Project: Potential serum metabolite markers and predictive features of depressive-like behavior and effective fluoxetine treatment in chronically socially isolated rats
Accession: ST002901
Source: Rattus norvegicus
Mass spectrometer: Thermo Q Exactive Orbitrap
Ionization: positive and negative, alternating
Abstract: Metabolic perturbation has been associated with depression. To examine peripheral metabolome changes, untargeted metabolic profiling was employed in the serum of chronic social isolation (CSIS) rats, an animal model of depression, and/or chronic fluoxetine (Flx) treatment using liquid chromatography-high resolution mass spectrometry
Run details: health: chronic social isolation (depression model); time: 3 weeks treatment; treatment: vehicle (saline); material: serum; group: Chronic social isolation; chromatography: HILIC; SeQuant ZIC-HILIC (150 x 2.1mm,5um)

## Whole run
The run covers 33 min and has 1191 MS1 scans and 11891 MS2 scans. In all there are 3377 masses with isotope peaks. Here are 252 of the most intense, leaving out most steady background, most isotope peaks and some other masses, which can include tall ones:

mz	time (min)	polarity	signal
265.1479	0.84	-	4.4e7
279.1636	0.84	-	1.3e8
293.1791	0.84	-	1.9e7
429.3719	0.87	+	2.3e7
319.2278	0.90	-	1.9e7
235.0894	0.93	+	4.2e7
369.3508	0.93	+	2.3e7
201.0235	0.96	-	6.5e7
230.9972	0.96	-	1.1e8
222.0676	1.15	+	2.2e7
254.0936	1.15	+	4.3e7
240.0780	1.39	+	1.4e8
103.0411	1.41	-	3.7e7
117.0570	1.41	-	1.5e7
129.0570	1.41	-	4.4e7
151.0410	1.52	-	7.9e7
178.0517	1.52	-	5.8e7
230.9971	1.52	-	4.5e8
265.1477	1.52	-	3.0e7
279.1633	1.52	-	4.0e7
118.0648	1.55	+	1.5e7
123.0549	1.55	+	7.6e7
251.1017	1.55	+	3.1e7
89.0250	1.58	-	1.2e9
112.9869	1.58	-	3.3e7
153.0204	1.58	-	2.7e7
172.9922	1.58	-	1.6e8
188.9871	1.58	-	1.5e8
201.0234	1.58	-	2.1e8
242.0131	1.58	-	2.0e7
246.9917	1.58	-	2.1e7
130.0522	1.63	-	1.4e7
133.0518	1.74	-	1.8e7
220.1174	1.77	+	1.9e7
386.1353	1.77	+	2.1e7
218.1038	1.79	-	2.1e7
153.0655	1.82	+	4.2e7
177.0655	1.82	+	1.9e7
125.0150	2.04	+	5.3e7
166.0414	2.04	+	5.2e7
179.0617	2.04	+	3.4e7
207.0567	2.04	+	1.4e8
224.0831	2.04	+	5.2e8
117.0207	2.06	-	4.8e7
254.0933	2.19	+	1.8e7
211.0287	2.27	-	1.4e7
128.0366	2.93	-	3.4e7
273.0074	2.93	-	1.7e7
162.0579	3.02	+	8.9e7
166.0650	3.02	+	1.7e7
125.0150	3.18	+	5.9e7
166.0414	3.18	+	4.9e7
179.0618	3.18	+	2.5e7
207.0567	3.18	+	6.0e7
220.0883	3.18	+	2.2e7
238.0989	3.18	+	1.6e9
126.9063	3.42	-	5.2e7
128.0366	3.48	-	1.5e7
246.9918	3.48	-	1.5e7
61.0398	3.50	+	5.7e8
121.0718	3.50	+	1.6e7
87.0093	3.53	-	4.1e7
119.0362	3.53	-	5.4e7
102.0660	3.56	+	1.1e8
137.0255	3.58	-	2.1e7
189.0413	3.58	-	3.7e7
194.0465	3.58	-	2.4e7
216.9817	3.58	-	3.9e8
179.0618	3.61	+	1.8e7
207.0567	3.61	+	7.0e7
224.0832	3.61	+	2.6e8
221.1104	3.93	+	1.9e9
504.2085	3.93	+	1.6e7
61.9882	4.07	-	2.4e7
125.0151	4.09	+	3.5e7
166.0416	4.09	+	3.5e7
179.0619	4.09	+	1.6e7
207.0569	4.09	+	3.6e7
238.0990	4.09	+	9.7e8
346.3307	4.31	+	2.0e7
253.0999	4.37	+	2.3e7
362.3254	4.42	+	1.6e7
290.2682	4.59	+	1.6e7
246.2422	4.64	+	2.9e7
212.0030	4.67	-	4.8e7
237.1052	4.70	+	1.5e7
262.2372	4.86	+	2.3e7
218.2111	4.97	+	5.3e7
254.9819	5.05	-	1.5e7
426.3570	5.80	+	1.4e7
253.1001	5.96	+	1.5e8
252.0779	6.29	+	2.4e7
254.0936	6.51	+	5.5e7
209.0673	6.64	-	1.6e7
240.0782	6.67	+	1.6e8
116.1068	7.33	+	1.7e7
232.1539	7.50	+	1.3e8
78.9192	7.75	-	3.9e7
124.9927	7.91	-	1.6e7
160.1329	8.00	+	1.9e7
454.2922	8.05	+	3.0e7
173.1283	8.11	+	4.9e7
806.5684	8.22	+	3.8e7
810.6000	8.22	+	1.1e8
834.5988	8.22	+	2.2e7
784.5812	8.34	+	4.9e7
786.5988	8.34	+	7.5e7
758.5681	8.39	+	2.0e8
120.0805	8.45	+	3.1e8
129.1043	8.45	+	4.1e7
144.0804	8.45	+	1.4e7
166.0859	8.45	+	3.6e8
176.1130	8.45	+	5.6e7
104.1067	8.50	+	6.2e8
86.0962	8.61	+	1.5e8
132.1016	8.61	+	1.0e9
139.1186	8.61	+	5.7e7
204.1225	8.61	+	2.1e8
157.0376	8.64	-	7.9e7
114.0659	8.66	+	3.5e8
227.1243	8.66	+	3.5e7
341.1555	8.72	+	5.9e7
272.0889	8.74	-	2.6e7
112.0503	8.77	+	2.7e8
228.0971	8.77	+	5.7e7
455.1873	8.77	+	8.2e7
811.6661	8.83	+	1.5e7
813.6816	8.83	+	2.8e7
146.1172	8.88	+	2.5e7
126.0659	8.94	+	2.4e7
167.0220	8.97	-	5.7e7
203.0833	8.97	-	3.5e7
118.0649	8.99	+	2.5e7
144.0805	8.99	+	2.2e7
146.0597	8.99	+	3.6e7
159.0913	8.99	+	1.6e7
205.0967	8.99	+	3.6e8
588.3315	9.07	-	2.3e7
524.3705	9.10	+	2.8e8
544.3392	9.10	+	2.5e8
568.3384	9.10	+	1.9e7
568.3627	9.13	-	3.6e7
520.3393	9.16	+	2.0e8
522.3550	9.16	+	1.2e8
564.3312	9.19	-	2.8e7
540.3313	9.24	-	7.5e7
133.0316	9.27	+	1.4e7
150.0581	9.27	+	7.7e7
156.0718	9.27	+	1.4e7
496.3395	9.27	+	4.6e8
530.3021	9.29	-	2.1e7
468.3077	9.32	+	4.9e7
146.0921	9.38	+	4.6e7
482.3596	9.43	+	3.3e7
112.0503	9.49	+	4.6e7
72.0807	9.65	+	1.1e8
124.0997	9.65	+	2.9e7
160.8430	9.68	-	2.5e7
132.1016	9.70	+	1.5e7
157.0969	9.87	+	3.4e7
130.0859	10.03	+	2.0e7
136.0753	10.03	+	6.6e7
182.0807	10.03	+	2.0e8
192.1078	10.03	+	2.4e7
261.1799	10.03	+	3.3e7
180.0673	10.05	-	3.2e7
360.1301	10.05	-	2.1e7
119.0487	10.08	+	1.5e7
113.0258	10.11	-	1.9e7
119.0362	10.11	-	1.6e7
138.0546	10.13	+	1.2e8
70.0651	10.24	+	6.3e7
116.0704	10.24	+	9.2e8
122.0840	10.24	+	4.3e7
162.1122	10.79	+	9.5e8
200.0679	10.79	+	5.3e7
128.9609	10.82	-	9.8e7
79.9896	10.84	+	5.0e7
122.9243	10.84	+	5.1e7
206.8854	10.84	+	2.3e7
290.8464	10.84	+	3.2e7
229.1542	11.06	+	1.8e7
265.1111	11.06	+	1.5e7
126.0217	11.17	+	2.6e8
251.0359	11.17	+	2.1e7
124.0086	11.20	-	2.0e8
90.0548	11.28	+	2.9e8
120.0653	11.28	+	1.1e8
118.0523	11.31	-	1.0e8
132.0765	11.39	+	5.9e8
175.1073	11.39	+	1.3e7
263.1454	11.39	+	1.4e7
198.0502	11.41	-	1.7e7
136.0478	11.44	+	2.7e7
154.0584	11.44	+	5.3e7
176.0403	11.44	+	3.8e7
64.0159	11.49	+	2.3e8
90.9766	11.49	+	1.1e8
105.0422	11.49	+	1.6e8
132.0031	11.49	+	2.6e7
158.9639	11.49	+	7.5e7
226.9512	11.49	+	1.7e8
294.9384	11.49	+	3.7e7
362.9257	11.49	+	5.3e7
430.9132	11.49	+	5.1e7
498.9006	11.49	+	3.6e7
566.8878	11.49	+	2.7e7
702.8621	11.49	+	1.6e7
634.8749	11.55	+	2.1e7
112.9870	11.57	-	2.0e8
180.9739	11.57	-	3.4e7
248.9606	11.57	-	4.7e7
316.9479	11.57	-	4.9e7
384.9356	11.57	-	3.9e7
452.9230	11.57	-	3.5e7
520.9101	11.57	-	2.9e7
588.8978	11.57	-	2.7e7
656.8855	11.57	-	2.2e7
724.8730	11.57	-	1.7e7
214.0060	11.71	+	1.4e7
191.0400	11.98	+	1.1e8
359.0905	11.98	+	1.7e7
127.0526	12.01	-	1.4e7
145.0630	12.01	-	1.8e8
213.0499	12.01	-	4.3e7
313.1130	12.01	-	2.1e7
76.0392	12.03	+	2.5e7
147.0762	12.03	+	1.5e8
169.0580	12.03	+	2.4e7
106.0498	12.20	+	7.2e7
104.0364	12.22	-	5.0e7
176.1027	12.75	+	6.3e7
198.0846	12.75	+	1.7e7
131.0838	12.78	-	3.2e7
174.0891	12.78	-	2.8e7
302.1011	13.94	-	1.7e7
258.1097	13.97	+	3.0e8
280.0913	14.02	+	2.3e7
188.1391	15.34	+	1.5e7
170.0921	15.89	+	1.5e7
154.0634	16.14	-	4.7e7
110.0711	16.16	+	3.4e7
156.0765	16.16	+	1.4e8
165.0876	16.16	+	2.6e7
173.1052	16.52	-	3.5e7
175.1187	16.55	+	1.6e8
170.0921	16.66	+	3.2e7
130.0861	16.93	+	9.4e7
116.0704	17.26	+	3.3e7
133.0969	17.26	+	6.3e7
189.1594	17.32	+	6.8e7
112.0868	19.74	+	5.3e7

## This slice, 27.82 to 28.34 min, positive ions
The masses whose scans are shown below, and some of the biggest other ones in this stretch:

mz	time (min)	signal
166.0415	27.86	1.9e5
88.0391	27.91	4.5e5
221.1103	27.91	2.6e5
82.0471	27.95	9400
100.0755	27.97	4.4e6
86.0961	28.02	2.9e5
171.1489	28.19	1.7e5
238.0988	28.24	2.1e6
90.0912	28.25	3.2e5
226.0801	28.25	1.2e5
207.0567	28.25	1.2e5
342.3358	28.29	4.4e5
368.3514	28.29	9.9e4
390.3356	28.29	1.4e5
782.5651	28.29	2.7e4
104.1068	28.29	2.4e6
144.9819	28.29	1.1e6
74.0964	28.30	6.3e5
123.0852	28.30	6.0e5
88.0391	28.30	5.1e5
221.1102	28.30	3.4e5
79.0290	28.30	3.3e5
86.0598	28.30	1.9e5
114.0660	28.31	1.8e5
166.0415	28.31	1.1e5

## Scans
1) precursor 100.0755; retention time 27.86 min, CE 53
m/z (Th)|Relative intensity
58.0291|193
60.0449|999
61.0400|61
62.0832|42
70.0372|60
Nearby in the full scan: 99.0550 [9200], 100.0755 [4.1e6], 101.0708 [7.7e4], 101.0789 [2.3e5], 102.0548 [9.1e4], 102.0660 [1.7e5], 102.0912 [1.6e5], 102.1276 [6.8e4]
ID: Ion formula C5H10NO+; adduct and structure open. Confidence 1.00.
Assigned peaks:
  58.0291 = C2H4NO+ loss of C3H6
  60.0449 = C2H6NO+ loss of C3H4

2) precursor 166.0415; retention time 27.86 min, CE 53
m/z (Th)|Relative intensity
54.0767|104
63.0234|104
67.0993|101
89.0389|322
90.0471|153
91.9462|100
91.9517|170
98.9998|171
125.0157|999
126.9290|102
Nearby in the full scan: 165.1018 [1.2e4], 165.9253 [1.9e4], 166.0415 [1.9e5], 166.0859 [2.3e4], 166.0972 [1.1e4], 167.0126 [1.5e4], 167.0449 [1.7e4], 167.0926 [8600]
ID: Ion formula C9H9ClN+; adduct and structure open. Confidence 0.99. Class: Benzene and substituted derivatives.
Assigned peaks:
  63.0234 = C5H3+
  89.0389 = C7H5+ loss of C2H4ClN
  90.0471 = C7H6+•
  98.9998 = C5H4Cl+ loss of C4H5N
  125.0157 = C7H6Cl+ loss of C2H3N

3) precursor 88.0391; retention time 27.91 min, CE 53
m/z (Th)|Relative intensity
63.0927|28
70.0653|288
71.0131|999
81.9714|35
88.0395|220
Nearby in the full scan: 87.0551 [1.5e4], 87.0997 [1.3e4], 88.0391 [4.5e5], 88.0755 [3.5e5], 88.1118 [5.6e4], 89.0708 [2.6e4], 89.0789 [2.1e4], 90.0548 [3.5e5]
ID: Ion formula C3H6NO2+; adduct and structure open. Confidence 1.00.
Assigned peaks:
  71.0131 = C3H3O2+ loss of NH3
  88.0395 = C3H6NO2+ precursor

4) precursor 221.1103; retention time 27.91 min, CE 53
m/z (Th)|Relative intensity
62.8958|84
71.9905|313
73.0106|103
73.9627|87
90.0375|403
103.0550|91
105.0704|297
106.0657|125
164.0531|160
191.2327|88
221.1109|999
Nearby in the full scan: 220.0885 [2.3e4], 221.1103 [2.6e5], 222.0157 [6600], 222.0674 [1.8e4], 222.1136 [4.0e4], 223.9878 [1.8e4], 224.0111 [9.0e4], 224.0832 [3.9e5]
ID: [M+H]+ of C12H16N2S: Xylazine, Cc1cccc(C)c1NC1=NCCCS1, or an isomer much like it. Confidence 0.92. Class: Benzene and substituted derivatives.
Assigned peaks:
  71.9905 = C2H2NS+
  73.0106 = C3H5S+
  90.0375 = C3H8NS+
  103.0550 = C8H7+
  105.0704 = C8H9+
  106.0657 = C7H8N+
  164.0531 = C9H10NS+ loss of C3H7N
  221.1109 = C12H17N2S+ precursor
Chance of each structure for C12H16N2S [M+H]+:
  Xylazine, Cc1cccc(C)c1NC1=NCCCS1 (44%)
  not listed (56%)

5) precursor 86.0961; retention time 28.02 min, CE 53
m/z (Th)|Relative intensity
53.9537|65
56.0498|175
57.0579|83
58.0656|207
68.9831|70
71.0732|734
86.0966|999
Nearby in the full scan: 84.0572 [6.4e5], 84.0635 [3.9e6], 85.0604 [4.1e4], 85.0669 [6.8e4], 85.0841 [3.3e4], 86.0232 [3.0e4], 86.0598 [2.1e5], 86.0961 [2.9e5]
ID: Ion formula C5H12N+; adduct and structure open. Confidence 1.00.
Assigned peaks:
  56.0498 = C3H6N+ loss of C2H6
  58.0656 = C3H8N+ loss of C2H4
  86.0966 = C5H12N+ precursor

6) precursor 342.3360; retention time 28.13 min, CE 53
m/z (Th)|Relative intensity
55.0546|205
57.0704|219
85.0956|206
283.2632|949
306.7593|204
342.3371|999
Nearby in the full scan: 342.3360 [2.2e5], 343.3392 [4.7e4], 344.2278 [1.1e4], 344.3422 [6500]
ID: Ion formula C21H44NO2+; adduct and structure open. Confidence 0.98.
Assigned peaks:
  55.0546 = C4H7+
  57.0704 = C4H9+
  283.2632 = C18H35O2+ loss of C3H9N
  342.3371 = C21H44NO2+ precursor

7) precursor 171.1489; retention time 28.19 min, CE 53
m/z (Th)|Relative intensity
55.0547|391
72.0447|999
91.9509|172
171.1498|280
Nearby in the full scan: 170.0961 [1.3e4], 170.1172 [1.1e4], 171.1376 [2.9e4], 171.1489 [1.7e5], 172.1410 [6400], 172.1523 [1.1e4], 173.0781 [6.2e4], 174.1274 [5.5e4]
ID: Ion formula C9H19N2O+; adduct and structure open. Confidence 0.99.
Assigned peaks:
  55.0547 = C4H7+
  72.0447 = C3H6NO+ loss of C6H13N
  171.1498 = C9H19N2O+ precursor

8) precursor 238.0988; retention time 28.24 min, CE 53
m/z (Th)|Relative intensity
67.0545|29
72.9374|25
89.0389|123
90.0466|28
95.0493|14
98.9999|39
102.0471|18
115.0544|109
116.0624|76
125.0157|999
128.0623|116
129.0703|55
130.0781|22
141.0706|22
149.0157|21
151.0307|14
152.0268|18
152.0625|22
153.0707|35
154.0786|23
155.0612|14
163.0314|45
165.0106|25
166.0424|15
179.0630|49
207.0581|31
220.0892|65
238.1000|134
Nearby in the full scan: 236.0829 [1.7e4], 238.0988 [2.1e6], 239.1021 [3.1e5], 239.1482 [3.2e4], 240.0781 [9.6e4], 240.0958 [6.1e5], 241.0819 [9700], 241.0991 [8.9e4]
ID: [M+H]+, C13H16ClNO, C1CCCC(=O)C1(NC)c1ccccc1Cl, Ketamine [level 2]. Belongs to Benzene and substituted derivatives.
Assigned peaks:
  67.0545 = C5H7+
  89.0389 = C7H5+
  98.9999 = C5H4Cl+
  115.0544 = C9H7+
  125.0157 = C7H6Cl+ chlorobenzyl
  128.0623 = C10H8+•
  129.0703 = C10H9+
  141.0706 = C11H9+
  149.0157 = C9H6Cl+ loss of C4H11NO
  151.0307 = C9H8Cl+ loss of C4H9NO
  152.0268 = C8H7ClN+ loss of C5H10O
  163.0314 = C10H8Cl+ loss of C3H9NO
  165.0106 = C9H6ClO+ loss of C4H11N
  238.1000 = C13H17ClNO+ precursor

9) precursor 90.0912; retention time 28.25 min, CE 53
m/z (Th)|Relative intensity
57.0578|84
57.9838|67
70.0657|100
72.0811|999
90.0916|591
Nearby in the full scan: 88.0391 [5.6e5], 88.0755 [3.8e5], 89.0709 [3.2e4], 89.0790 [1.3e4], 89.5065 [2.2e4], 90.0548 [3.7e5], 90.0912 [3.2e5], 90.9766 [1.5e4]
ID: Tentatively Dimethylethanolamine, CN(C)CCO or a related isomer (C4H11NO, [M+H]+). Confidence 0.52. Class: Organonitrogen compounds. The spectrum may be mixed.
Assigned peaks:
  72.0811 = C4H10N+ loss of H2O
  90.0916 = C4H12NO+ precursor
Chance of each structure for C4H11NO [M+H]+:
  Dimethylethanolamine, CN(C)CCO (45%)
  not listed (55%)

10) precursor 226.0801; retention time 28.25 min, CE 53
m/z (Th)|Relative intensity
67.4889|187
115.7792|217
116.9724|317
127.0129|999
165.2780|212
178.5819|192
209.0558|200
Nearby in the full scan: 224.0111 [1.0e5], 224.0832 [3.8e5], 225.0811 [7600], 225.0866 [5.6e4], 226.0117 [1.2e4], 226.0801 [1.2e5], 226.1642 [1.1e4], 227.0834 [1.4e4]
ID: Ion formula C12H15ClNO+; adduct and structure open. The selected precursor is its M+2 isotope peak.

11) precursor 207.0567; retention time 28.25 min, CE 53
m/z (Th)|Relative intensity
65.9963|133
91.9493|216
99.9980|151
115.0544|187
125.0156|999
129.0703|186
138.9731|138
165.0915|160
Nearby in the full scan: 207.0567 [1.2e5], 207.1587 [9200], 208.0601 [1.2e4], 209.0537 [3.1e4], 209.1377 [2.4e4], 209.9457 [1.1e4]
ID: Ion formula C12H12ClO+; adduct and structure open. A better scan would help confirm this. Confidence 0.94.
Assigned peaks:
  115.0544 = C9H7+ loss of C3H5ClO
  125.0156 = C7H6Cl+ loss of C5H6O
  129.0703 = C10H9+ loss of C2H3ClO

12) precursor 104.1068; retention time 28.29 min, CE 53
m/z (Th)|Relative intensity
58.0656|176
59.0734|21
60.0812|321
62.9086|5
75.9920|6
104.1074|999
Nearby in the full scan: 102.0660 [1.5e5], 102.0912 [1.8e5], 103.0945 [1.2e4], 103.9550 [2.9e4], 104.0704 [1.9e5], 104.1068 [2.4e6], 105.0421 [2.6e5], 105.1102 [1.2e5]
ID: Tentatively Choline, C[N+](C)(C)CCO (C5H14NO, [M]+). Confidence 0.67. Class: Organonitrogen compounds.
Assigned peaks:
  58.0656 = C3H8N+ loss of C2H6O
  60.0812 = C3H10N+ loss of C2H4O
  104.1074 = C5H14NO+ precursor
Chance of each structure for C5H14NO [M]+:
  Choline, C[N+](C)(C)CCO (67%)
  not listed (33%)

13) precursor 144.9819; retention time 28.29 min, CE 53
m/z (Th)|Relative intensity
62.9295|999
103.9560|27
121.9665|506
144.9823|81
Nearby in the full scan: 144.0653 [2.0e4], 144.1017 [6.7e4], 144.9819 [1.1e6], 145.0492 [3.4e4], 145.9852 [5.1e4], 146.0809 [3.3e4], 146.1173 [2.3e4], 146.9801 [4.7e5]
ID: Likely inorganic or metal-containing ion. Confidence 0.80.

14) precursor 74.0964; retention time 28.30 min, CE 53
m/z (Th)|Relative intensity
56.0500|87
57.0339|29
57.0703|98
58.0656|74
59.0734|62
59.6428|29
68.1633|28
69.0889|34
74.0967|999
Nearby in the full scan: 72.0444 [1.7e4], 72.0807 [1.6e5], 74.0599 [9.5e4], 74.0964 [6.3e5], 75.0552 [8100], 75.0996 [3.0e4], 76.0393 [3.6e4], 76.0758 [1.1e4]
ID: Ion formula C4H12N+; adduct and structure open. Confidence 1.00. Class: Organonitrogen compounds.
Assigned peaks:
  57.0703 = C4H9+ loss of NH3
  58.0656 = C3H8N+ loss of CH4
  74.0967 = C4H12N+ precursor

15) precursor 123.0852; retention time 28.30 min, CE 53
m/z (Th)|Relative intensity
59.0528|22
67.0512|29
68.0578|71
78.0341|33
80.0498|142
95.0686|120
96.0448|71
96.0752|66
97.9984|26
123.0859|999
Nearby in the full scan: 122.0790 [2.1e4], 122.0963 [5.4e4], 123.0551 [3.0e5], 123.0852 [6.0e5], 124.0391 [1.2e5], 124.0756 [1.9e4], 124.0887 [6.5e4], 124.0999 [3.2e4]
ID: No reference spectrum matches. No formula scored well. Mass differences fit HCN to 96.0752.

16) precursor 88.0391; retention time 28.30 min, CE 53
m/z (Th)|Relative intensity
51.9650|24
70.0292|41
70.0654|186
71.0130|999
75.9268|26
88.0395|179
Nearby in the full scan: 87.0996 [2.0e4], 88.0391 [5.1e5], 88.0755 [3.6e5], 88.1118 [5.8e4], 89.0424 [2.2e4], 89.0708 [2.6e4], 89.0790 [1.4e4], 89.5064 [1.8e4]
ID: Ion formula C3H6NO2+; adduct and structure open. Confidence 1.00.
Assigned peaks:
  70.0292 = C3H4NO+ loss of H2O
  71.0130 = C3H3O2+ loss of NH3
  88.0395 = C3H6NO2+ precursor

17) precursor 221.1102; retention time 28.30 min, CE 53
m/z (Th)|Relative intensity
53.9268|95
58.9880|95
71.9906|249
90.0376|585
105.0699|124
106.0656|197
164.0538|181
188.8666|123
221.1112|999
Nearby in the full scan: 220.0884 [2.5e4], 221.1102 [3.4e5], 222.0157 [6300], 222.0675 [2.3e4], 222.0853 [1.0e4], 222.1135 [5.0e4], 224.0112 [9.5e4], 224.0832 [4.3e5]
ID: [M+H]+ of C12H16N2S: Xylazine, Cc1cccc(C)c1NC1=NCCCS1, or an isomer much like it. Confidence 0.91. Class: Benzene and substituted derivatives.
Assigned peaks:
  71.9906 = C2H2NS+
  90.0376 = C3H8NS+
  105.0699 = C8H9+
  106.0656 = C7H8N+
  164.0538 = C9H10NS+ loss of C3H7N
  221.1112 = C12H17N2S+ precursor
Chance of each structure for C12H16N2S [M+H]+:
  Xylazine, Cc1cccc(C)c1NC1=NCCCS1 (43%)
  not listed (57%)

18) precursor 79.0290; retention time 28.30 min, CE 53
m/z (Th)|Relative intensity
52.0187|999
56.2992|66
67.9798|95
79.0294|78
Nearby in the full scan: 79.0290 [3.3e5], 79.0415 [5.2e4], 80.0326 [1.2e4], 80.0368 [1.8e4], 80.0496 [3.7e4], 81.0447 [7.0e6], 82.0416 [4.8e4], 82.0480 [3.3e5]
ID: Ion formula C4H3N2+; adduct and structure open. A better scan would help confirm this. Confidence 0.94.
Assigned peaks:
  52.0187 = C3H2N+ loss of HCN
  79.0294 = C4H3N2+ precursor
Chance of each structure for C4H2N2 [M+H]+:
  fumaronitrile, N#CC=CC#N (10%)
  2,6-diazabicyclo[2.2.0]hexa-1(6),2,4-triene, c1nc2ncc1-2 (5%)
  not listed (85%)

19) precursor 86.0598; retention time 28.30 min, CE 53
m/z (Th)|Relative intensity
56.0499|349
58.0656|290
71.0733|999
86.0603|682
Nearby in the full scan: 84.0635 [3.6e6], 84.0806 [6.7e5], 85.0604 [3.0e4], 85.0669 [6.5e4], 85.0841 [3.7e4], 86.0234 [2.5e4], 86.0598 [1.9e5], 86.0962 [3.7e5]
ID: Ion C4H8NO+, likely [M+H]+ of C4H7NO; structure open. The spectrum may be mixed.

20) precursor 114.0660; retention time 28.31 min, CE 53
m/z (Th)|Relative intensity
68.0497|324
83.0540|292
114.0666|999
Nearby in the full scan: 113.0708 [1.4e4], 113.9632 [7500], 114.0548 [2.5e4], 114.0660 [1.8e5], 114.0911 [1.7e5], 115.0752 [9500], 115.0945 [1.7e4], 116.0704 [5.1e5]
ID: Ion formula C4H8N3O+; adduct and structure open. A better scan would help confirm this. The spectrum may be mixed.

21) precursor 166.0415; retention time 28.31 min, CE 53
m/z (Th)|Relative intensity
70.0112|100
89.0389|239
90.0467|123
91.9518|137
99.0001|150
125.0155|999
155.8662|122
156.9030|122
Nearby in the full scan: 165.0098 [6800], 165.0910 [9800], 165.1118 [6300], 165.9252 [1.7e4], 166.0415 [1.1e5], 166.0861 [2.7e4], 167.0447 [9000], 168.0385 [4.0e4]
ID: Ion formula C9H9ClN+; adduct and structure open. Confidence 0.99. Class: Benzene and substituted derivatives.
Assigned peaks:
  89.0389 = C7H5+ loss of C2H4ClN
  90.0467 = C7H6+•
  99.0001 = C5H4Cl+ loss of C4H5N
  125.0155 = C7H6Cl+ loss of C2H3N

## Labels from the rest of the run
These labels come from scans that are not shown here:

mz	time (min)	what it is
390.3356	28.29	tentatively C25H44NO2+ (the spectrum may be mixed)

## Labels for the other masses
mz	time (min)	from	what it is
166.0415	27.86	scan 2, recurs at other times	C9H9ClN+ (perhaps background, or a peak's tail)
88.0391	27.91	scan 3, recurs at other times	C3H6NO2+ (perhaps background, or a peak's tail)
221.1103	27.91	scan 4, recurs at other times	Xylazine or an isomer, C12H16N2S [M+H]+ (perhaps background, or a peak's tail)
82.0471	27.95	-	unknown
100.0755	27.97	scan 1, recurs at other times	C5H10NO+ (perhaps background, or a peak's tail)
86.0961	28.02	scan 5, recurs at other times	C5H12N+ (perhaps background, or a peak's tail)
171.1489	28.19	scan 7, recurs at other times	C9H19N2O+ (perhaps background, or a peak's tail)
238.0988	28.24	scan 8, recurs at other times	putatively Ketamine, C13H16ClNO [M+H]+ (perhaps background, or a peak's tail)
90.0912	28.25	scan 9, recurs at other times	tentatively Dimethylethanolamine or an isomer, C4H11NO [M+H]+ (the spectrum may be mixed) (perhaps background, or a peak's tail)
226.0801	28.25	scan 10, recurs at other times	perhaps an isotope peak of C12H15ClNO+ (perhaps background, or a peak's tail)
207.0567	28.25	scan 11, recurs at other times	probably C12H12ClO+ (perhaps background, or a peak's tail)
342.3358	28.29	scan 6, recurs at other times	C21H44NO2+ (perhaps background, or a peak's tail)
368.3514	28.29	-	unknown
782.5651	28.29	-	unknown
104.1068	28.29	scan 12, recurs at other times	tentatively Choline, C5H14NO [M]+ (perhaps background, or a peak's tail)
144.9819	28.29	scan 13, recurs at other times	probably an inorganic or metal-containing ion (perhaps background, or a peak's tail)
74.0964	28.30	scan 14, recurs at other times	C4H12N+ (perhaps background, or a peak's tail)
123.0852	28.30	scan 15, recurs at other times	unknown (perhaps background, or a peak's tail)
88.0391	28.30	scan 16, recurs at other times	C3H6NO2+ (perhaps background, or a peak's tail)
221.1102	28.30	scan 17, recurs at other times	Xylazine or an isomer, C12H16N2S [M+H]+ (perhaps background, or a peak's tail)
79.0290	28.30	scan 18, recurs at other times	probably C4H3N2+ (perhaps background, or a peak's tail)
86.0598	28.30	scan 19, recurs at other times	probably C4H7NO [M+H]+ (the spectrum may be mixed) (perhaps background, or a peak's tail)
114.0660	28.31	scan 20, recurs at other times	probably C4H8N3O+ (the spectrum may be mixed) (perhaps background, or a peak's tail)
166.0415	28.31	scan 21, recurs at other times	C9H9ClN+ (perhaps background, or a peak's tail)